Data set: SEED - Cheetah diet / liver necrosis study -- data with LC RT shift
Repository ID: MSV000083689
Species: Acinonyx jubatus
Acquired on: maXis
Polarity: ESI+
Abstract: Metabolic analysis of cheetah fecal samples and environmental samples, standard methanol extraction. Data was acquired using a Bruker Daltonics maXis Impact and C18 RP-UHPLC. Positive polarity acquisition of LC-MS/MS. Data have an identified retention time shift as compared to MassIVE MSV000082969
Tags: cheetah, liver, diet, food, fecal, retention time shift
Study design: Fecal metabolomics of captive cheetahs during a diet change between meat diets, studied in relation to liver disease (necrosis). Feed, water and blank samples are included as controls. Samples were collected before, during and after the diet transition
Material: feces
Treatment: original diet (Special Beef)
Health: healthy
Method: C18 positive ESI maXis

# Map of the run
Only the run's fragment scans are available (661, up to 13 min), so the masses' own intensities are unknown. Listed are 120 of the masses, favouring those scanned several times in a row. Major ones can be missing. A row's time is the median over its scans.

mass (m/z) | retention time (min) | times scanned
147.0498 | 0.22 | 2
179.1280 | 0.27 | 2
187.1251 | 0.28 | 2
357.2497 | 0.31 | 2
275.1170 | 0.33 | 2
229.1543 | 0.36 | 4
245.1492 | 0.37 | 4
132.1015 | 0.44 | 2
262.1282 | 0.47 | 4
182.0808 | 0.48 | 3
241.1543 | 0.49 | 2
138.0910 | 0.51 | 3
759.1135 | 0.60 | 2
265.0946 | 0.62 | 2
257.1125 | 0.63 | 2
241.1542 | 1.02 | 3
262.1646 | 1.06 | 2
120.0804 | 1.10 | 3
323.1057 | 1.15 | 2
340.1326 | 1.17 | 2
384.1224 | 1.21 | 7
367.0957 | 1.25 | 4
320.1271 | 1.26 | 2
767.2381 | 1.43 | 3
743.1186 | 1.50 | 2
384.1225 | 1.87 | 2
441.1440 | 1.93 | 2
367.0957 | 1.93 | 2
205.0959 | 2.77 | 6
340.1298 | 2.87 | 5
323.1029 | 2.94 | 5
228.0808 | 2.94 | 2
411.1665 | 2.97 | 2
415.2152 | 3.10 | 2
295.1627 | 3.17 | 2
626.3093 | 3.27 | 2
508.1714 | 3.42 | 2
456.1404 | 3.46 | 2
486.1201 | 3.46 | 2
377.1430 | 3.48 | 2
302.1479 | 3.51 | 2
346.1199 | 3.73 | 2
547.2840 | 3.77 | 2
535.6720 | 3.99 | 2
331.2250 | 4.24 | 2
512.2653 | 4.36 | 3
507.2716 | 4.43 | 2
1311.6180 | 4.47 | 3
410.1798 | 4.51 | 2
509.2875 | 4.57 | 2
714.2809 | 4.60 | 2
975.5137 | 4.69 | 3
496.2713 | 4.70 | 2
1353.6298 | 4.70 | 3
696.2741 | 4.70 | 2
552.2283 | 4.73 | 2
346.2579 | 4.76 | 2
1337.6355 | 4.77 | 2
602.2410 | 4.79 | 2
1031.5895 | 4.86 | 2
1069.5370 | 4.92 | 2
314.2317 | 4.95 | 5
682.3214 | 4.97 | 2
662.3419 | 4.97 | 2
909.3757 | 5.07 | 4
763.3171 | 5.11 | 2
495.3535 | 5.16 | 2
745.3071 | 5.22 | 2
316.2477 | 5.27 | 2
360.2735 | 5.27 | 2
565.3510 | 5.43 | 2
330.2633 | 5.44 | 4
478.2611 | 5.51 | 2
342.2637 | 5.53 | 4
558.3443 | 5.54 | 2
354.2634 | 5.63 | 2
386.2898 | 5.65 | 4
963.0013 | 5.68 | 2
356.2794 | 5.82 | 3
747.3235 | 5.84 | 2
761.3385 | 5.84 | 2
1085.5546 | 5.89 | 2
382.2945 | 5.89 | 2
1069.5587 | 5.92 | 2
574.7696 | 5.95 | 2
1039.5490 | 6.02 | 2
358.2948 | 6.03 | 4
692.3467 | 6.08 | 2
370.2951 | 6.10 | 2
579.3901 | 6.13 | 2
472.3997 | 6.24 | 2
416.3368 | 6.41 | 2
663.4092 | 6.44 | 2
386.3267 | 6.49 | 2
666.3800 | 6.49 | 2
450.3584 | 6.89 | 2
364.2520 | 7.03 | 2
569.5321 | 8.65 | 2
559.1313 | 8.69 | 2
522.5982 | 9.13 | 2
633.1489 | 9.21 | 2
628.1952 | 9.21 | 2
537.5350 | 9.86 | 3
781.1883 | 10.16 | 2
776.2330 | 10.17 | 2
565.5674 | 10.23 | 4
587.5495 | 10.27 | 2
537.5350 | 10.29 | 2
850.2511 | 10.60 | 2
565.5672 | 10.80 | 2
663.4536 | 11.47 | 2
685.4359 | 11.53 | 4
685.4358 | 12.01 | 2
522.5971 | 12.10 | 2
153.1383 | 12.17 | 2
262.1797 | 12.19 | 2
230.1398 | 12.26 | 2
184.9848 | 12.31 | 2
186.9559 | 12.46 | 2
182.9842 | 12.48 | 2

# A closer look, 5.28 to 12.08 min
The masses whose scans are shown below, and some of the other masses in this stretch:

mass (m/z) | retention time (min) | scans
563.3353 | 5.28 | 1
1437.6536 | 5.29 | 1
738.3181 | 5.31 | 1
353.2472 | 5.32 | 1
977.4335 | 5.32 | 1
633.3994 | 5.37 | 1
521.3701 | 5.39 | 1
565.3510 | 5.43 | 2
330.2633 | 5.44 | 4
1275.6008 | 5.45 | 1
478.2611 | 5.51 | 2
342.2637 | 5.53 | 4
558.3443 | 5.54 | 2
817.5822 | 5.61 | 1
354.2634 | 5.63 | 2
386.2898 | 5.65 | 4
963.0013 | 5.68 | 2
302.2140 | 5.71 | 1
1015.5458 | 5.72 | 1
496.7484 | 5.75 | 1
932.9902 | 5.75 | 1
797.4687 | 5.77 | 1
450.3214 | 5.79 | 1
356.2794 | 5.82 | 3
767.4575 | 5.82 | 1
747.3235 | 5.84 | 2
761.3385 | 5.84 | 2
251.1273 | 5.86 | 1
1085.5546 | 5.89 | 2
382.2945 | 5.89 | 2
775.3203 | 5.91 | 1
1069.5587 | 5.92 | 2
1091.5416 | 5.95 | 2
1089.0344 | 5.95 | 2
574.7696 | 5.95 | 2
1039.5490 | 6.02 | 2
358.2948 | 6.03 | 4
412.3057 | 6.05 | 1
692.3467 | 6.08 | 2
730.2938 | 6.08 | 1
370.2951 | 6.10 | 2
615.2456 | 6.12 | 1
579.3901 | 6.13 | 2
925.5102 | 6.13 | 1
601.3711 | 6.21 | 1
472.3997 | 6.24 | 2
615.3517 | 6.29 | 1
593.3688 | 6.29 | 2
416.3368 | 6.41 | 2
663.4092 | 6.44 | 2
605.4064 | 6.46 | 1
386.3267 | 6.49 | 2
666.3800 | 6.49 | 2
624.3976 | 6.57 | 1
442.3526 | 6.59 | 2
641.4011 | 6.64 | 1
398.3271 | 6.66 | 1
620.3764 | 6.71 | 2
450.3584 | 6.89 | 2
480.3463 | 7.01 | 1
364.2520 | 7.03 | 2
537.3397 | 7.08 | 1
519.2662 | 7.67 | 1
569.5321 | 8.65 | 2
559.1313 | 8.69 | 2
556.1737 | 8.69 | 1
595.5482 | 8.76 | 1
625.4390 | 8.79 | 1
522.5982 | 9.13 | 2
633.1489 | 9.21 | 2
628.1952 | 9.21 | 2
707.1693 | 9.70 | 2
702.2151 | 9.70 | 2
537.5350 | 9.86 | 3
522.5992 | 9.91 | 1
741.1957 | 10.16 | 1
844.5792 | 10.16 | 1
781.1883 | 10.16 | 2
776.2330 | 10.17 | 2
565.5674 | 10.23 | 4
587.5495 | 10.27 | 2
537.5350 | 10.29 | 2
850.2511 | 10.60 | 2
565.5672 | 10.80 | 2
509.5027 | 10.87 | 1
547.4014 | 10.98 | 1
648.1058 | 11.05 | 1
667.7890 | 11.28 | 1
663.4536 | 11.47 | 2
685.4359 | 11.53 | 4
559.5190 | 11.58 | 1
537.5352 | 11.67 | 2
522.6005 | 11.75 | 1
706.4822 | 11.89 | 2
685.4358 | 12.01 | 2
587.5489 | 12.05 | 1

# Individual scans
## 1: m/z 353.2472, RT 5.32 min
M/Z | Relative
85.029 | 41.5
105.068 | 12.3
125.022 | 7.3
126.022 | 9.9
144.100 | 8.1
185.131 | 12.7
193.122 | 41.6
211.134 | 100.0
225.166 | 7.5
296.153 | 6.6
By mass alone: 85.029 C4H5O2+.

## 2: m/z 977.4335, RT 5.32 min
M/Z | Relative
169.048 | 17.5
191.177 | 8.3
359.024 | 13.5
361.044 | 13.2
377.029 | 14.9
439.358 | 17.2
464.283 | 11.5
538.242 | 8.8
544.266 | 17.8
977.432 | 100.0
Likely formula C47H70O20 ([M+Na]+, ion C47H70NaO20+). Estimated probability 0.78. Class: Prenol lipids. This scan alone may not settle the call.
Chance of each structure for C47H70O20 [M+Na]+:
CC1(C)CCC2(C(=O)OC3OC(CO)C(O)C(O)C3O)CCC3(C)C(=CCC4C5(C)CCC(OC6OC(C(=O)O)C7OC(O)(C(=O)O)C(OCC(=O)O)OC7C6O)C(C)(C)C5CCC43C)C2C1, p=19%
CC1(C)CCC2(C(=O)OC3OC(CO)C(O)C(O)C3O)CCC3(C)C(=CCC4C5(C)CCC(OC6OC(C(=O)O)C(O)C7OC(O)(C(=O)O)C(OCC(=O)O)OC67)C(C)(C)C5CCC43C)C2C1, p=12%
not listed, p=69%
Annotated peaks:
977.432 = C47H70NaO20+ (precursor)
439.358 = C30H47O2+
359.024 = C13H11O12+

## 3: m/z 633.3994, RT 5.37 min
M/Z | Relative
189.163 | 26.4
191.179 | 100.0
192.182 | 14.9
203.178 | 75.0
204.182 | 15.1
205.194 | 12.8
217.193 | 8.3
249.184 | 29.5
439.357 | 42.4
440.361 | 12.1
[M+H]+ of C36H56O9; probably Calenduloside E, CC1(C)CCC2(C(=O)O)CCC3(C)C(=CCC4C5(C)CCC(OC6OC(C(=O)O)C(O)C(O)C6O)C(C)(C)C5CCC43C)C2C1 or a near isomer. Estimated probability 0.79.
Annotated peaks:
439.357 = C30H47O2+
249.184 = C16H25O2+
217.193 = C16H25+
205.194 = C15H25+
203.178 = C15H23+
191.179 = C14H23+
189.163 = C14H21+

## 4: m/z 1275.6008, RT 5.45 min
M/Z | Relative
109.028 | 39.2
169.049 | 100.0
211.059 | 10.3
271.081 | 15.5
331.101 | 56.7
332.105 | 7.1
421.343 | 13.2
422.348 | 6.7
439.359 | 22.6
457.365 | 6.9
[M+H]+ of C61H94O28; probably Soyasaponin Af, CC(=O)OCC1OC(OC2C(O)COC(OC3C(O)C(C)(C)CC4C5=CCC6C7(C)CCC(OC8OC(C(=O)O)C(O)C(O)C8OC8OC(CO)C(O)C(O)C8O)C(C)(CO)C7CCC6(C)C5(C)CCC43C)C2O)C(OC(C)=O)C(OC(C)=O)C1OC(C)=O or a near isomer. Estimated probability 0.78. Class: Organooxygen compounds.
Annotated peaks:
457.365 = C30H49O3+
439.359 = C30H47O2+
421.343 = C30H45O+
331.101 = C14H19O9+
271.081 = C12H15O7+
211.059 = C10H11O5+
169.049 = C8H9O4+
109.028 = C6H5O2+

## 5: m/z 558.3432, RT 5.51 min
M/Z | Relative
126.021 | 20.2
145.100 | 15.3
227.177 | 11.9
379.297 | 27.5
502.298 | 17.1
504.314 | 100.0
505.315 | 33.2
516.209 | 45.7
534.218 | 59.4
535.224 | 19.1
Tentatively CC(CCCC(C)C1CCC2C3C(O)CC4CC(O)CCC4(C)C3CC(O)C12C)C(=O)NCCS(=O)(=O)O or a related isomer (C29H51NO7S, [M+H]+). Estimated probability 0.52. Class: Steroids and steroid derivatives.
Chance of each structure for C29H51NO7S [M+H]+:
CC(CCCC(C)C1CCC2C3C(O)CC4CC(O)CCC4(C)C3CC(O)C12C)C(=O)NCCS(=O)(=O)O, p=44%
not listed, p=56%
Annotated peaks:
504.314 = C29H46NO4S+
379.297 = C27H39O+
227.177 = C17H23+
145.100 = C11H13+
126.021 = C2H8NO3S+

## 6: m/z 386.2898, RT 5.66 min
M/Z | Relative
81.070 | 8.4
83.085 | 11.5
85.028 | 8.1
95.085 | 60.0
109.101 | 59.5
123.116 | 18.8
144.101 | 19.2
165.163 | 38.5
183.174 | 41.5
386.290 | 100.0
Likely formula C21H39NO5 ([M+H]+, ion C21H40NO5+). Estimated probability 0.85.
Annotated peaks:
386.290 = C21H40NO5+ (precursor)
183.174 = C12H23O+
165.163 = C12H21+
144.101 = C7H14NO2+
123.116 = C9H15+
109.101 = C8H13+
95.085 = C7H11+
85.028 = C4H5O2+
83.085 = C6H11+
81.070 = C6H9+

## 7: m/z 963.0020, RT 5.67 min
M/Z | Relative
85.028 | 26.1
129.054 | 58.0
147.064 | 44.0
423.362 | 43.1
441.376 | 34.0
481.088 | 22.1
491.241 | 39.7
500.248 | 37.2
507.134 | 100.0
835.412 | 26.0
By mass alone: 85.028 C4H5O2+.

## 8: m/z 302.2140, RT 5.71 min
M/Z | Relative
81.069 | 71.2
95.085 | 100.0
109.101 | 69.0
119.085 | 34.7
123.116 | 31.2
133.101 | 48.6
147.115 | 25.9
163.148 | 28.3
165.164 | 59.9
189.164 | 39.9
Ion formula probably C16H32NO2S+. Estimated probability 0.81.
Annotated peaks:
189.164 = C14H21+
165.164 = C12H21+
163.148 = C12H19+
147.115 = C11H15+
133.101 = C10H13+
123.116 = C9H15+
119.085 = C9H11+
109.101 = C8H13+
95.085 = C7H11+
81.069 = C6H9+

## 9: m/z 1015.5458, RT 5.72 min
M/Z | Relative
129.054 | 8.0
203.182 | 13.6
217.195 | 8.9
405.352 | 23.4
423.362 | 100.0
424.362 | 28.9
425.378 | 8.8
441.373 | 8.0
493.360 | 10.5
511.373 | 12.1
Likely formula C51H82O20 ([M+H]+, ion C51H83O20+). Estimated probability 0.87.
Annotated peaks:
511.373 = C33H51O4+
441.373 = C30H49O2+
425.378 = C30H49O+
423.362 = C30H47O+
217.195 = C16H25+
129.054 = C6H9O3+

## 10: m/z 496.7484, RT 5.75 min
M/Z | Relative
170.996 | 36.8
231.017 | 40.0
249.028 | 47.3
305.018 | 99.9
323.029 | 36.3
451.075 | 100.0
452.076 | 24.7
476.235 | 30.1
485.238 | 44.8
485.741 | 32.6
No annotation.

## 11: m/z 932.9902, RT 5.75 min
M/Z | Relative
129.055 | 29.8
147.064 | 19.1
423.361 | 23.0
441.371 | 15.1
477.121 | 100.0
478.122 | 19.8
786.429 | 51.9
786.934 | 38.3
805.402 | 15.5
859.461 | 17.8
Mass differences fit C6H10O4 to 786.934.

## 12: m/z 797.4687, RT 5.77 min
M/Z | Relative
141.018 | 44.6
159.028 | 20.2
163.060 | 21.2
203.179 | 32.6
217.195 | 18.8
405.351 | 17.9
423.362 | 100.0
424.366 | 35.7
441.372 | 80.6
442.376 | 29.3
Tentatively Soyasaponin III, CC1(C)CC(O)C2(C)CCC3(C)C(=CCC4C5(C)CCC(OC6OC(C(=O)O)C(O)C(O)C6OC6OC(CO)C(O)C(O)C6O)C(C)(CO)C5CCC43C)C2C1 or a related isomer (C42H68O14, [M+H]+). Estimated probability 0.69.
Annotated peaks:
441.372 = C30H49O2+
423.362 = C30H47O+
405.351 = C30H45+
217.195 = C16H25+
203.179 = C15H23+
163.060 = C6H11O5+
159.028 = C6H7O5+
141.018 = C6H5O4+

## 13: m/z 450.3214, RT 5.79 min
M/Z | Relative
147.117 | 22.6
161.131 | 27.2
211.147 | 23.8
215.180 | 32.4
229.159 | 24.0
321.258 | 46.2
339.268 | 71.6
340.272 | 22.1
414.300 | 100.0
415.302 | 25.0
[M+H]+ of C26H43NO5, probably Glycoursodeoxycholic acid, CC(CCC(=O)NCC(=O)O)C1CCC2C3C(O)CC4CC(O)CCC4(C)C3CCC12C. Estimated probability 0.82. Class: Steroids and steroid derivatives.
Chance of each structure for C26H43NO5 [M+H]+:
Glycoursodeoxycholic acid, CC(CCC(=O)NCC(=O)O)C1CCC2C3C(O)CC4CC(O)CCC4(C)C3CCC12C, p=82%
glycodeoxycholic acid, CC(CCC(=O)NCC(=O)O)C1CCC2C3CCC4CC(O)CCC4(C)C3CC(O)C12C, p=3%
not listed, p=15%
Annotated peaks:
414.300 = C26H40NO3+
339.268 = C24H35O+
321.258 = C24H33+
229.159 = C16H21O+
215.180 = C16H23+
211.147 = C16H19+
161.131 = C12H17+
147.117 = C11H15+

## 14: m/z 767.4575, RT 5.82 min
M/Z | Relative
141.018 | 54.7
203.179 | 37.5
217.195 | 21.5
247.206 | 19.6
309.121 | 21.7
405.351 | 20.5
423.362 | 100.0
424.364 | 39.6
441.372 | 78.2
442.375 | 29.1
[M+H]+ of C41H66O13; probably Soyasaponin IV, CC1(C)CC(O)C2(C)CCC3(C)C(=CCC4C5(C)CCC(OC6OC(C(=O)O)C(O)C(O)C6OC6OCC(O)C(O)C6O)C(C)(CO)C5CCC43C)C2C1 or a near isomer. Estimated probability 0.84.
Chance of each structure for C41H66O13 [M+H]+:
Soyasaponin IV, CC1(C)CC(O)C2(C)CCC3(C)C(=CCC4C5(C)CCC(OC6OC(C(=O)O)C(O)C(O)C6OC6OCC(O)C(O)C6O)C(C)(CO)C5CCC43C)C2C1, p=31%
CC1(C)CC(O)C2(C)CCC3(C)C(=CCC4C5(C)CCC(OC6OC(C(=O)O)C(O)C(O)C6OC6OC(CO)C(O)C6O)C(C)(CO)C5CCC43C)C2C1, p=5%
not listed, p=64%
Annotated peaks:
441.372 = C30H49O2+
423.362 = C30H47O+
405.351 = C30H45+
247.206 = C17H27O+
217.195 = C16H25+
203.179 = C15H23+
141.018 = C6H5O4+

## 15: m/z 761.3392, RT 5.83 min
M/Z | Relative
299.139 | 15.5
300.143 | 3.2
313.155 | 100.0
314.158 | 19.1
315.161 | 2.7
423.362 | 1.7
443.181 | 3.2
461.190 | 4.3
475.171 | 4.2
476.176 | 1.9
Likely formula C40H48N4O11 ([M+H]+, ion C40H49N4O11+). Estimated probability 0.77.

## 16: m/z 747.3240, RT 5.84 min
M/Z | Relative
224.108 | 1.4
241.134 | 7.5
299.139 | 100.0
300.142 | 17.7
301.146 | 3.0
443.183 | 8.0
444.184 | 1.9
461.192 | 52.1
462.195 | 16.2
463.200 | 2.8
Tentatively C=CC1=C(C)C(=Cc2[nH]c(Cc3[nH]c(C=C4NC(=O)C(C)=C4C=C)c(C)c3CCC(=O)OCC3OC(O)C(O)C(O)C3O)c(CCC(=O)O)c2C)NC1=O or a related isomer (C39H46N4O11, [M+H]+). Estimated probability 0.52.
Chance of each structure for C39H46N4O11 [M+H]+:
C=CC1=C(C)C(=Cc2[nH]c(Cc3[nH]c(C=C4NC(=O)C(C)=C4C=C)c(C)c3CCC(=O)OCC3OC(O)C(O)C(O)C3O)c(CCC(=O)O)c2C)NC1=O, p=8%
C=CC1=C(C)C(=Cc2[nH]c(Cc3[nH]c(C=C4NC(=O)C(C)=C4C=C)c(C)c3CCC(=O)O)c(CCC(=O)OC3OC(CO)C(O)C(O)C3O)c2C)NC1=O, p=8%
C=CC1=C(C)C(=Cc2[nH]c(Cc3[nH]c(C=C4NC(=O)C(C)=C4C=C)c(C)c3CCC(=O)O)c(CCC(=O)OC3C(O)OC(CO)C(O)C3O)c2C)NC1=O (in silico), p=3%
not listed, p=81%
Annotated peaks:
241.134 = C15H17N2O+

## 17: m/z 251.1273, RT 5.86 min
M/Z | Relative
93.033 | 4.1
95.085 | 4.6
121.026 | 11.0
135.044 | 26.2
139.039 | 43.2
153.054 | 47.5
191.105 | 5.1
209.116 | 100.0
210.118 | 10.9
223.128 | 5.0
Likely formula C14H18O4 ([M+H]+, ion C14H19O4+). Estimated probability 0.79.
Annotated peaks:
209.116 = C12H17O3+
191.105 = C12H15O2+
153.054 = C8H9O3+
139.039 = C7H7O3+
135.044 = C8H7O2+
121.026 = C7H5O2+
95.085 = C7H11+
93.033 = C6H5O+

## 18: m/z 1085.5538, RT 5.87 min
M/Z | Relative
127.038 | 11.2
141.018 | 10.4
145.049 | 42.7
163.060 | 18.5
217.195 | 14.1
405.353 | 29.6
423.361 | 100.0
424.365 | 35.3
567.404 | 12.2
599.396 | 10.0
[M+H]+ of C54H84O22; probably CC1=C(O)C(=O)CC(OC2CC(C)(C)CC3C4=CCC5C6(C)CCC(OC7OC(C(=O)O)C(O)C(O)C7OC7OC(CO)C(O)C(O)C7OC7OC(CO)C(O)C(O)C7O)C(C)(CO)C6CCC5(C)C4(C)CCC23C)O1 or a near isomer. Estimated probability 0.70.
Annotated peaks:
423.361 = C30H47O+
217.195 = C16H25+
163.060 = C6H11O5+
145.049 = C6H9O4+
141.018 = C6H5O4+
127.038 = C6H7O3+

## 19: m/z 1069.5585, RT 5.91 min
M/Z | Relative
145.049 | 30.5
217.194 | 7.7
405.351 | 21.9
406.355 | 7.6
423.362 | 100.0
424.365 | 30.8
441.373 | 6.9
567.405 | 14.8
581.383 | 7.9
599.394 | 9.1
[M+H]+ of C54H84O21; probably Soyasaponin bg, CC1=C(O)C(=O)CC(OC2CC(C)(C)CC3C4=CCC5C6(C)CCC(OC7OC(C(=O)O)C(O)C(O)C7OC7OC(CO)C(O)C(O)C7OC7OC(C)C(O)C(O)C7O)C(C)(CO)C6CCC5(C)C4(C)CCC23C)O1 or a near isomer. Estimated probability 0.72.
Annotated peaks:
441.373 = C30H49O2+
423.362 = C30H47O+
405.351 = C30H45+
217.194 = C16H25+
145.049 = C6H9O4+

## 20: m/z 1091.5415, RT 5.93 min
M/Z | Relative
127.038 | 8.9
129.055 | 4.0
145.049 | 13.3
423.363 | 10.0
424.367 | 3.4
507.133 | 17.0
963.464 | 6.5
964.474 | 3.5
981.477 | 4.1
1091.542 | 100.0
Elutes with scan 19, and together they fit one molecule, C54H84O21, as [M+H]+ there and [M+Na]+ here. [M+Na]+ of C54H84O21; probably Soyasaponin bg, CC1=C(O)C(=O)CC(OC2CC(C)(C)CC3C4=CCC5C6(C)CCC(OC7OC(C(=O)O)C(O)C(O)C7OC7OC(CO)C(O)C(O)C7OC7OC(C)C(O)C(O)C7O)C(C)(CO)C6CCC5(C)C4(C)CCC23C)O1 or a near isomer. Estimated probability 0.74.
Chance of each structure for C54H84O21 [M+Na]+:
Soyasaponin bg, CC1=C(O)C(=O)CC(OC2CC(C)(C)CC3C4=CCC5C6(C)CCC(OC7OC(C(=O)O)C(O)C(O)C7OC7OC(CO)C(O)C(O)C7OC7OC(C)C(O)C(O)C7O)C(C)(CO)C6CCC5(C)C4(C)CCC23C)O1, p=48%
not listed, p=52%
Annotated peaks:
1091.542 = C54H84NaO21+ (precursor)
423.363 = C30H47O+
145.049 = C6H9O4+
129.055 = C6H9O3+
127.038 = C6H7O3+

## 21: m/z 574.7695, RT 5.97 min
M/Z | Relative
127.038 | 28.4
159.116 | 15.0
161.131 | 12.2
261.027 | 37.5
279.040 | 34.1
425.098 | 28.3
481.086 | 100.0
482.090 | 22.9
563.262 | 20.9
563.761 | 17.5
No annotation.

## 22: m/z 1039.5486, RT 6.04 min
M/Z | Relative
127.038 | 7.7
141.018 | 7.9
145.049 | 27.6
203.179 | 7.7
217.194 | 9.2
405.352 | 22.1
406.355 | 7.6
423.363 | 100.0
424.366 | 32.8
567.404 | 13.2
[M+H]+ of C53H82O20; probably 3-Rha(1-2)Ara(1-2)GluA-22-DDMP Soyasaponenol B (NMR), CC1=C(O)C(=O)CC(OC2CC(C)(C)CC3C4=CCC5C6(C)CCC(OC7OC(C(=O)O)C(O)C(O)C7OC7OCC(O)C(O)C7OC7OC(C)C(O)C(O)C7O)C(C)(CO)C6CCC5(C)C4(C)CCC23C)O1 or a near isomer. Estimated probability 0.80. Class: Organooxygen compounds.
Annotated peaks:
423.363 = C30H47O+
217.194 = C16H25+
203.179 = C15H23+
145.049 = C6H9O4+
141.018 = C6H5O4+
127.038 = C6H7O3+

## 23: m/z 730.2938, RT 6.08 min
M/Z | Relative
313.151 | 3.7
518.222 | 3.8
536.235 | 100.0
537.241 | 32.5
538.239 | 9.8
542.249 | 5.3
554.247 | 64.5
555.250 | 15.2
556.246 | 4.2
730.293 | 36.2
Formula candidates: C39H44N3O11+, score 0.10; C37H45N3NaO11+, score 0.08.

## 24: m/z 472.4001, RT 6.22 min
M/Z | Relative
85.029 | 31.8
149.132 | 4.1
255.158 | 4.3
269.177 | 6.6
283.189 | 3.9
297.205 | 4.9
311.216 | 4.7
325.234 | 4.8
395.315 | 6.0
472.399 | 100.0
Ion formula probably C27H54NO5+. Estimated probability 0.87. Class: Fatty Acyls.
Annotated peaks:
472.399 = C27H54NO5+ (precursor)
395.315 = C24H43O4+
255.158 = C14H23O4+
149.132 = C11H17+
85.029 = C4H5O2+

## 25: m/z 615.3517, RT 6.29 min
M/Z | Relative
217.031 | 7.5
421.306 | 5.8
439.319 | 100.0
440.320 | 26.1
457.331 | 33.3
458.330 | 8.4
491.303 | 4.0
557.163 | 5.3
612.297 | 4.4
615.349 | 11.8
Likely formula C33H52O9 ([M+Na]+, ion C33H52NaO9+). Estimated probability 0.84.
Chance of each structure for C33H52O9 [M+Na]+:
C=C1CCC(O)CC1=CC=C1CCCC2(C)C1CCC2C(C)CCC(OC1OC(C(=O)O)C(O)C(O)C1O)C(C)(C)O, p=18%
not listed, p=82%

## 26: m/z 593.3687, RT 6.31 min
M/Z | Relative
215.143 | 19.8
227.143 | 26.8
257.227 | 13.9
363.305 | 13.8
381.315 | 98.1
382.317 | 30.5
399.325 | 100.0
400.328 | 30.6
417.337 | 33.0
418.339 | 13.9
Comes out with scan 25, and the two masses fit one molecule, C33H52O9, as [M+Na]+ there and [M+H]+ here. That would make the ion C33H53O9+.
Annotated peaks:
417.337 = C27H45O3+
399.325 = C27H43O2+
381.315 = C27H41O+
363.305 = C27H39+
257.227 = C19H29+
227.143 = C16H19O+
215.143 = C15H19O+

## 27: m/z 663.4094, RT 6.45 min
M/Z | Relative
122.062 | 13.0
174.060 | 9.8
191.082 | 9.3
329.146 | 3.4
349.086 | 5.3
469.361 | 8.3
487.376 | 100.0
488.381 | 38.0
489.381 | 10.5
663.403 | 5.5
Likely formula C35H60O10 ([M+Na]+, ion C35H60NaO10+). Estimated probability 0.81.
Annotated peaks:
663.403 = C35H60NaO10+ (precursor)
469.361 = C29H50NaO3+

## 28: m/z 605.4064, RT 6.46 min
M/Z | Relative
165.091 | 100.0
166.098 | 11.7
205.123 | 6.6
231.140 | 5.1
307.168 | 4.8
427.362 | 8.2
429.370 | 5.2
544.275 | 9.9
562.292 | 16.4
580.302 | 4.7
Formula candidates: C32H61O8S+, score 0.17.

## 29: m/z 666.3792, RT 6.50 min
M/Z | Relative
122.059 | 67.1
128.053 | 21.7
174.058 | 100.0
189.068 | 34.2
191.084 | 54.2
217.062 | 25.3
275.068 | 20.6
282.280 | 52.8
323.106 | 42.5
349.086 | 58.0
Ion formula probably C34H56N3O8S+. Estimated probability 0.65.
Annotated peaks:
282.280 = C18H36NO+
174.058 = C7H12NO2S+
128.053 = C6H10NS+
122.059 = C7H8NO+

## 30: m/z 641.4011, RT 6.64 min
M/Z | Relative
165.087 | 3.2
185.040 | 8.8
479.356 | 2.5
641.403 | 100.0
Likely formula C36H58O8 ([M+Na]+, ion C36H58NaO8+). This scan alone may not settle the call. Estimated probability 0.73.
Chance of each structure for C36H58O8 [M+Na]+:
CC1(C)CCC2(C(=O)OC3OC(CO)C(O)C(O)C3O)CCC3(C)C(=CCC4C5(C)CCC(O)C(C)(C)C5CCC43C)C2C1, p=7%
Clavaric acid, CC(CCC(O)C(C)(C)O)C1CCC2(C)C3=C(CCC12C)C1(C)CC(OC(=O)CC(C)(O)CC(=O)O)C(=O)C(C)(C)C1CC3, p=4%
not listed, p=89%
Annotated peaks:
641.403 = C36H58NaO8+ (precursor)
479.356 = C25H51O8+
185.040 = C6H10NaO5+
165.087 = C8H14NaO2+

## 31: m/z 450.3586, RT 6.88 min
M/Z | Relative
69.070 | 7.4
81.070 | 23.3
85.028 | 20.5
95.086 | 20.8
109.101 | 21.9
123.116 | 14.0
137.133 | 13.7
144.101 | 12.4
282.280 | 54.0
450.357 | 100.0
Ion formula probably C27H48NO4+. Estimated probability 0.59.
Annotated peaks:
450.357 = C27H48NO4+ (precursor)
282.280 = C18H36NO+
144.101 = C7H14NO2+
137.133 = C10H17+
123.116 = C9H15+
109.101 = C8H13+
95.086 = C7H11+
85.028 = C4H5O2+
81.070 = C6H9+
69.070 = C5H9+

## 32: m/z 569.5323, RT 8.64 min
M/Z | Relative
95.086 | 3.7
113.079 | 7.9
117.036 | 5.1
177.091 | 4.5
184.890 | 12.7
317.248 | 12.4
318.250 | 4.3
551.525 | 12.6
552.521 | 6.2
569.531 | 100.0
Ion formula probably C39H69O2+. This scan alone may not settle the call.

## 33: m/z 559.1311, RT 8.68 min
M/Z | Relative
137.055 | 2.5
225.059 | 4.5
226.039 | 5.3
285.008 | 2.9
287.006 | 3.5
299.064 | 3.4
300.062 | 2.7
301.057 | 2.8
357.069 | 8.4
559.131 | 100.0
Likely siloxane background ion. This scan alone may not settle the call. Estimated probability 0.93.

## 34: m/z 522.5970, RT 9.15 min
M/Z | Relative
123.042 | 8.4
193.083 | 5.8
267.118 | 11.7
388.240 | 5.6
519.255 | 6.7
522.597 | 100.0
Ion formula probably C36H76N+.

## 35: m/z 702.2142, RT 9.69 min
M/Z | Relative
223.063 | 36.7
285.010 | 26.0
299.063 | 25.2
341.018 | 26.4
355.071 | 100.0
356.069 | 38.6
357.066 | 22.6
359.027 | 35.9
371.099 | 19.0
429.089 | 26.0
Formula candidates: C37H36NO13+, score 0.08.

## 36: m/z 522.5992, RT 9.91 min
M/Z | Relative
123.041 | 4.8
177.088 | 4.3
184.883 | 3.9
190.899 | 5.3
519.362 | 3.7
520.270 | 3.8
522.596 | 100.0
Ion formula probably C36H76N+. This scan alone may not settle the call.

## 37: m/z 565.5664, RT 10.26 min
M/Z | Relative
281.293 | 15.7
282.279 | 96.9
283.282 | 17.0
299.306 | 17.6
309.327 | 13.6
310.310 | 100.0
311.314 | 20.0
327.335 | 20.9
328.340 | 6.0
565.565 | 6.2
[M+H]+ of C36H72N2O2; probably N-[2-(hexadecanoylamino)ethyl]octadecanamide, CCCCCCCCCCCCCCCCCC(=O)NCCNC(=O)CCCCCCCCCCCCCCC or a near isomer. Estimated probability 0.73. Class: Fatty Acyls.
Annotated peaks:
565.565 = C36H73N2O2+ (precursor)
327.335 = C20H43N2O+
310.310 = C20H40NO+
309.327 = C20H41N2+
299.306 = C18H39N2O+
282.279 = C18H36NO+
281.293 = C18H37N2+

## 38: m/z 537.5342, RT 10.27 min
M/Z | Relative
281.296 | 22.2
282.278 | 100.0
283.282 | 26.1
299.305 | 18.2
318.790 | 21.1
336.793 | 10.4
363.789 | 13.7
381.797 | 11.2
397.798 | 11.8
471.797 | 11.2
Ion formula probably C34H69N2O2+. Estimated probability 0.72.
Chance of each structure for C34H68N2O2 [M+H]+:
N-[2-(hexadecanoylamino)ethyl]hexadecanamide, CCCCCCCCCCCCCCCC(=O)NCCNC(=O)CCCCCCCCCCCCCCC, p=34%
not listed, p=66%
Annotated peaks:
299.305 = C18H39N2O+
282.278 = C18H36NO+
281.296 = C18H37N2+

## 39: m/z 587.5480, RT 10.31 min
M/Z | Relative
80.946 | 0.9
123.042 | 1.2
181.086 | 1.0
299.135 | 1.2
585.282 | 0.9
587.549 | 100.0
Appears at about the same time as scan 37, and together they fit one molecule, C36H72N2O2, as [M+H]+ there and [M+Na]+ here. That would make the ion C36H72N2NaO2+.

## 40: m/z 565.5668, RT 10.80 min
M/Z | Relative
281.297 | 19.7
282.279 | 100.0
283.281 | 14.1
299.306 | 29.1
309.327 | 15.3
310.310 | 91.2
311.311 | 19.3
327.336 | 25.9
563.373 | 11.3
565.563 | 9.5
[M+H]+ of C36H72N2O2; probably N-[2-(hexadecanoylamino)ethyl]octadecanamide, CCCCCCCCCCCCCCCCCC(=O)NCCNC(=O)CCCCCCCCCCCCCCC or a near isomer. Estimated probability 0.72.
Annotated peaks:
565.563 = C36H73N2O2+ (precursor)
327.336 = C20H43N2O+
310.310 = C20H40NO+
309.327 = C20H41N2+
299.306 = C18H39N2O+
282.279 = C18H36NO+

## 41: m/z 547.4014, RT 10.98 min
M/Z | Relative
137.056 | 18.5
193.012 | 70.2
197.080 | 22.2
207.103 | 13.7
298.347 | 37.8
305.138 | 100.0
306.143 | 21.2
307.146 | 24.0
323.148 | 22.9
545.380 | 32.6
Ion formula probably C33H55O6+. Estimated probability 0.54. Class: Benzene and substituted derivatives.
Chance of each structure for C33H54O6 [M+H]+:
Tris(2-ethylhexyl)trimellitate, CCCCC(CC)COC(=O)c1ccc(C(=O)OCC(CC)CCCC)c(C(=O)OCC(CC)CCCC)c1, p=18%
trioctyl benzene-1,2,4-tricarboxylate, CCCCCCCCOC(=O)c1ccc(C(=O)OCCCCCCCC)c(C(=O)OCCCCCCCC)c1, p=11%
not listed, p=71%
Annotated peaks:
323.148 = C17H23O6+
305.138 = C17H21O5+
197.080 = C10H13O4+
193.012 = C9H5O5+

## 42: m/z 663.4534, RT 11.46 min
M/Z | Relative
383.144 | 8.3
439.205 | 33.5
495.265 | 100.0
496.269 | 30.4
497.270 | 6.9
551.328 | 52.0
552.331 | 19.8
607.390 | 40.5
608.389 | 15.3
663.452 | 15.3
C42H63O4P, seen as [M+H]+. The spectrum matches Tris(2,4-di-tert-butylphenyl)phosphate, CC(C)(C)c1ccc(OP(=O)(Oc2ccc(C(C)(C)C)cc2C(C)(C)C)Oc2ccc(C(C)(C)C)cc2C(C)(C)C)c(C(C)(C)C)c1 (MSI level 2).
Annotated peaks:
663.452 = C42H64O4P+ (precursor)
607.390 = C38H56O4P+
551.328 = C34H48O4P+
495.265 = C30H40O4P+
439.205 = C26H32O4P+

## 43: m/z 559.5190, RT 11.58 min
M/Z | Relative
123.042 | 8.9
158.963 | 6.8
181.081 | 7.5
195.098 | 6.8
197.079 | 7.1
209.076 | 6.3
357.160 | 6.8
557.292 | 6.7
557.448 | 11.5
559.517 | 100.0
Likely inorganic or metal-containing ion. This scan alone may not settle the call. Estimated probability 0.76.

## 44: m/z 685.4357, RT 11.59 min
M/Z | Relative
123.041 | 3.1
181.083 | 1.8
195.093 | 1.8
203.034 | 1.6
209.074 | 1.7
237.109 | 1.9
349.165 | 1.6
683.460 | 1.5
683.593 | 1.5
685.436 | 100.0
Appears at about the same time as scan 42, and together they fit one molecule, C42H63O4P, as [M+H]+ there and [M+Na]+ here. The ion is then C42H63NaO4P+.

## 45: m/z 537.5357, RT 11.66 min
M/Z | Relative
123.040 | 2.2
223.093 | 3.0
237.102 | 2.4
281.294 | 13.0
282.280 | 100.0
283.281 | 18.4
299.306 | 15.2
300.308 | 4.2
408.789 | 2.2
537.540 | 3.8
Tentatively N-[2-(hexadecanoylamino)ethyl]hexadecanamide, CCCCCCCCCCCCCCCC(=O)NCCNC(=O)CCCCCCCCCCCCCCC or a related isomer (C34H68N2O2, [M+H]+). Estimated probability 0.64. Class: Fatty Acyls.
Annotated peaks:
299.306 = C18H39N2O+
282.280 = C18H36NO+
281.294 = C18H37N2+

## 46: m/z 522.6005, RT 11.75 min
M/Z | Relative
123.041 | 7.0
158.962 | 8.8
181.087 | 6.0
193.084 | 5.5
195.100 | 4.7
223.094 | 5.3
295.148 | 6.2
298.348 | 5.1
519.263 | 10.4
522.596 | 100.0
Ion formula probably C36H76N+. This scan alone may not settle the call.

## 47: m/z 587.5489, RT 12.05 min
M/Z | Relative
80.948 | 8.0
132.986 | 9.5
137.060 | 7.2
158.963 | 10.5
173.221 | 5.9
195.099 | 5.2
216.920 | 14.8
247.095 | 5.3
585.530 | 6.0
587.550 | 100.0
Likely inorganic or metal-containing ion. This scan alone may not settle the call. Estimated probability 0.78.

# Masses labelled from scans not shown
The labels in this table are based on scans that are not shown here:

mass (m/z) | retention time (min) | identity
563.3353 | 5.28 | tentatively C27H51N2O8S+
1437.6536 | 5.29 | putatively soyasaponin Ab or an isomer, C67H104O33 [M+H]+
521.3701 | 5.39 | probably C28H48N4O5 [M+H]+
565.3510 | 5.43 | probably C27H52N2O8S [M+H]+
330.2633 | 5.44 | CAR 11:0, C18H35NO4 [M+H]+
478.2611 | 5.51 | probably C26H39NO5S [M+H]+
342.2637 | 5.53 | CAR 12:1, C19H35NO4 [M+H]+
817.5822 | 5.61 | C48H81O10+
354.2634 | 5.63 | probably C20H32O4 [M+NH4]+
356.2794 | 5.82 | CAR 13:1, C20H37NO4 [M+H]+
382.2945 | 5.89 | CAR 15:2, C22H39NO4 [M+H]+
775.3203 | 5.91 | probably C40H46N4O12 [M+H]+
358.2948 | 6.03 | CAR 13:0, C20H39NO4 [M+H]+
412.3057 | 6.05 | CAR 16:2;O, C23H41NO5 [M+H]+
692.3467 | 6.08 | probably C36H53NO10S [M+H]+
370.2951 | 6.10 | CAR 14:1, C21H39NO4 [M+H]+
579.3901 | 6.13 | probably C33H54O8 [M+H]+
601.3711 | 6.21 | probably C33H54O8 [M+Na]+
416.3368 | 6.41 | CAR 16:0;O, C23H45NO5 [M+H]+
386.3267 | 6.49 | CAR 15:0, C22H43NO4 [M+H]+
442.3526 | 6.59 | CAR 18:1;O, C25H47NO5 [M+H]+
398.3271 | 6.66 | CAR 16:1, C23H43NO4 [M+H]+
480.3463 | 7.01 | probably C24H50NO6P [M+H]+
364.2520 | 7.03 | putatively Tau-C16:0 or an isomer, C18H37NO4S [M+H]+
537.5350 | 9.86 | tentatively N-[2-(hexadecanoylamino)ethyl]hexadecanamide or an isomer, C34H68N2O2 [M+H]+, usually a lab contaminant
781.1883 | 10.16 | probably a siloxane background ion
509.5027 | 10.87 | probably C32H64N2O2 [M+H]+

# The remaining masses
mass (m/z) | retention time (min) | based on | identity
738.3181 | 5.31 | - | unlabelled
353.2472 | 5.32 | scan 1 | unlabelled
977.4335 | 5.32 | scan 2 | probably C47H70O20 [M+Na]+
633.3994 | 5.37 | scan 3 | likely Calenduloside E or an isomer, C36H56O9 [M+H]+
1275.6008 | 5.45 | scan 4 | likely Soyasaponin Af or an isomer, C61H94O28 [M+H]+
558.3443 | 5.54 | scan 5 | tentatively CC(CCCC(C)C1CCC2C3C(O)CC4CC(O)CCC4(C)C3CC(O)C12C)C(=O)NCCS(=O)(=O)O or an isomer, C29H51NO7S [M+H]+
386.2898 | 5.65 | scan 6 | probably C21H39NO5 [M+H]+
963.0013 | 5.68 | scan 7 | unlabelled
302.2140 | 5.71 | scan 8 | tentatively C16H32NO2S+
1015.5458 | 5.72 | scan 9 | probably C51H82O20 [M+H]+
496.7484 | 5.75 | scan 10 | unlabelled
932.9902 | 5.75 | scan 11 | unlabelled
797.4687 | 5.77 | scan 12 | tentatively Soyasaponin III or an isomer, C42H68O14 [M+H]+
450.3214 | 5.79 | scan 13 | likely Glycoursodeoxycholic acid, C26H43NO5 [M+H]+
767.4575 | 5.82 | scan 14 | likely Soyasaponin IV or an isomer, C41H66O13 [M+H]+
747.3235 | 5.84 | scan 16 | tentatively C=CC1=C(C)C(=Cc2[nH]c(Cc3[nH]c(C=C4NC(=O)C(C)=C4C=C)c(C)c3CCC(=O)OCC3OC(O)C(O)C(O)C3O)c(CCC(=O)O)c2C)NC1=O or an isomer, C39H46N4O11 [M+H]+
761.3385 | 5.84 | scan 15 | probably C40H48N4O11 [M+H]+
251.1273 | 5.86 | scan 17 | probably C14H18O4 [M+H]+
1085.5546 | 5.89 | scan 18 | likely CC1=C(O)C(=O)CC(OC2CC(C)(C)CC3C4=CCC5C6(C)CCC(OC7OC(C(=O)O)C(O)C(O)C7OC7OC(CO)C(O)C(O)C7OC7OC(CO)C(O)C(O)C7O)C(C)(CO)C6CCC5(C)C4(C)CCC23C)O1 or an isomer, C54H84O22 [M+H]+
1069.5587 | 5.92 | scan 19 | likely Soyasaponin bg or an isomer, C54H84O21 [M+H]+
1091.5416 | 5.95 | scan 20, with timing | probably [M+Na]+ of the molecule that gives 1069.5587 (likely Soyasaponin bg or an isomer)
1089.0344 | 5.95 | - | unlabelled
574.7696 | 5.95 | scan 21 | unlabelled
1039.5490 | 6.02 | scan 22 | likely 3-Rha(1-2)Ara(1-2)GluA-22-DDMP Soyasaponenol B (NMR) or an isomer, C53H82O20 [M+H]+
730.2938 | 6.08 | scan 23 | unlabelled
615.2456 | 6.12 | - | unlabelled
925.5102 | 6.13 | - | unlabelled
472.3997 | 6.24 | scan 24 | tentatively C27H54NO5+
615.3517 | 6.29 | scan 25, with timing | probably [M+Na]+ of the molecule that gives 593.3688 (C33H52O9)
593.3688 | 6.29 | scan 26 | probably C33H52O9 [M+H]+
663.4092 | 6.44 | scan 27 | probably C35H60O10 [M+Na]+
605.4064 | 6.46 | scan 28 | unlabelled
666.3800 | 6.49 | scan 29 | tentatively C34H56N3O8S+
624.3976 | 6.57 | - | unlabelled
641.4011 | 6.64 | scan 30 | probably C36H58O8 [M+Na]+
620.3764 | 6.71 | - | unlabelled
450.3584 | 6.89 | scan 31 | tentatively C27H48NO4+
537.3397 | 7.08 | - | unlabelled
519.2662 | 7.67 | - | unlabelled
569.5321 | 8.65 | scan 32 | tentatively C39H69O2+
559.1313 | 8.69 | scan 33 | probably a siloxane background ion
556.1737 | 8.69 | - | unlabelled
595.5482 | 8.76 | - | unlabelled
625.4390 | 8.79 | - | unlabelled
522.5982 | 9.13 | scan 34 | tentatively C36H76N+
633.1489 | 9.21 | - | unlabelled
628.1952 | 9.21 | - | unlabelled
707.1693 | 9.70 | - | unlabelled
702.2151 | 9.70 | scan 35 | unlabelled
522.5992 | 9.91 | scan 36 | tentatively C36H76N+
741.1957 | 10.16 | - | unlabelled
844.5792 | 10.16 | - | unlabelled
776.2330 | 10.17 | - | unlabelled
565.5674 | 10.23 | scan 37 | likely N-[2-(hexadecanoylamino)ethyl]octadecanamide or an isomer, C36H72N2O2 [M+H]+, usually a lab contaminant
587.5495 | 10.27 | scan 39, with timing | probably [M+Na]+ of the molecule that gives 565.5674 (likely N-[2-(hexadecanoylamino)ethyl]octadecanamide or an isomer), usually a lab contaminant
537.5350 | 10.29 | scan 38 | tentatively C34H69N2O2+
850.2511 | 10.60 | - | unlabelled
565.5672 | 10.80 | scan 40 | likely N-[2-(hexadecanoylamino)ethyl]octadecanamide or an isomer, C36H72N2O2 [M+H]+, usually a lab contaminant
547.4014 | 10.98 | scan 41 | tentatively C33H55O6+
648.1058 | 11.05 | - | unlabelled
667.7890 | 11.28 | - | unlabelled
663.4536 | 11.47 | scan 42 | putatively Tris(2,4-di-tert-butylphenyl)phosphate, C42H63O4P [M+H]+, usually a lab contaminant
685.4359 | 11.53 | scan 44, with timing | probably [M+Na]+ of the molecule that gives 663.4536 (putatively Tris(2,4-di-tert-butylphenyl)phosphate), usually a lab contaminant
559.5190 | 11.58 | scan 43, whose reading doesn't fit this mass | unlabelled
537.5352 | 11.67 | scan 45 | tentatively N-[2-(hexadecanoylamino)ethyl]hexadecanamide or an isomer, C34H68N2O2 [M+H]+, usually a lab contaminant
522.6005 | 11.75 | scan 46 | tentatively C36H76N+
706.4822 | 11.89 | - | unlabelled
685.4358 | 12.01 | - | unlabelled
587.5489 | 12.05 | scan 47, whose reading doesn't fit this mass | unlabelled

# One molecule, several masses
- At 5.92 min, 2 masses probably come from one molecule, likely Soyasaponin bg or an isomer (C54H84O21): 1069.5587 [M+H]+ and 1091.5416 [M+Na]+.
- At 6.29 min, 2 masses probably come from one molecule, C33H52O9: 593.3688 [M+H]+ and 615.3517 [M+Na]+.
- At 10.23 min, 2 masses probably come from one molecule, likely N-[2-(hexadecanoylamino)ethyl]octadecanamide or an isomer (C36H72N2O2), usually a lab contaminant: 565.5674 [M+H]+ and 587.5495 [M+Na]+.
- At 11.47 min, 2 masses probably come from one molecule, putatively Tris(2,4-di-tert-butylphenyl)phosphate (C42H63O4P), usually a lab contaminant: 663.4536 [M+H]+ and 685.4359 [M+Na]+.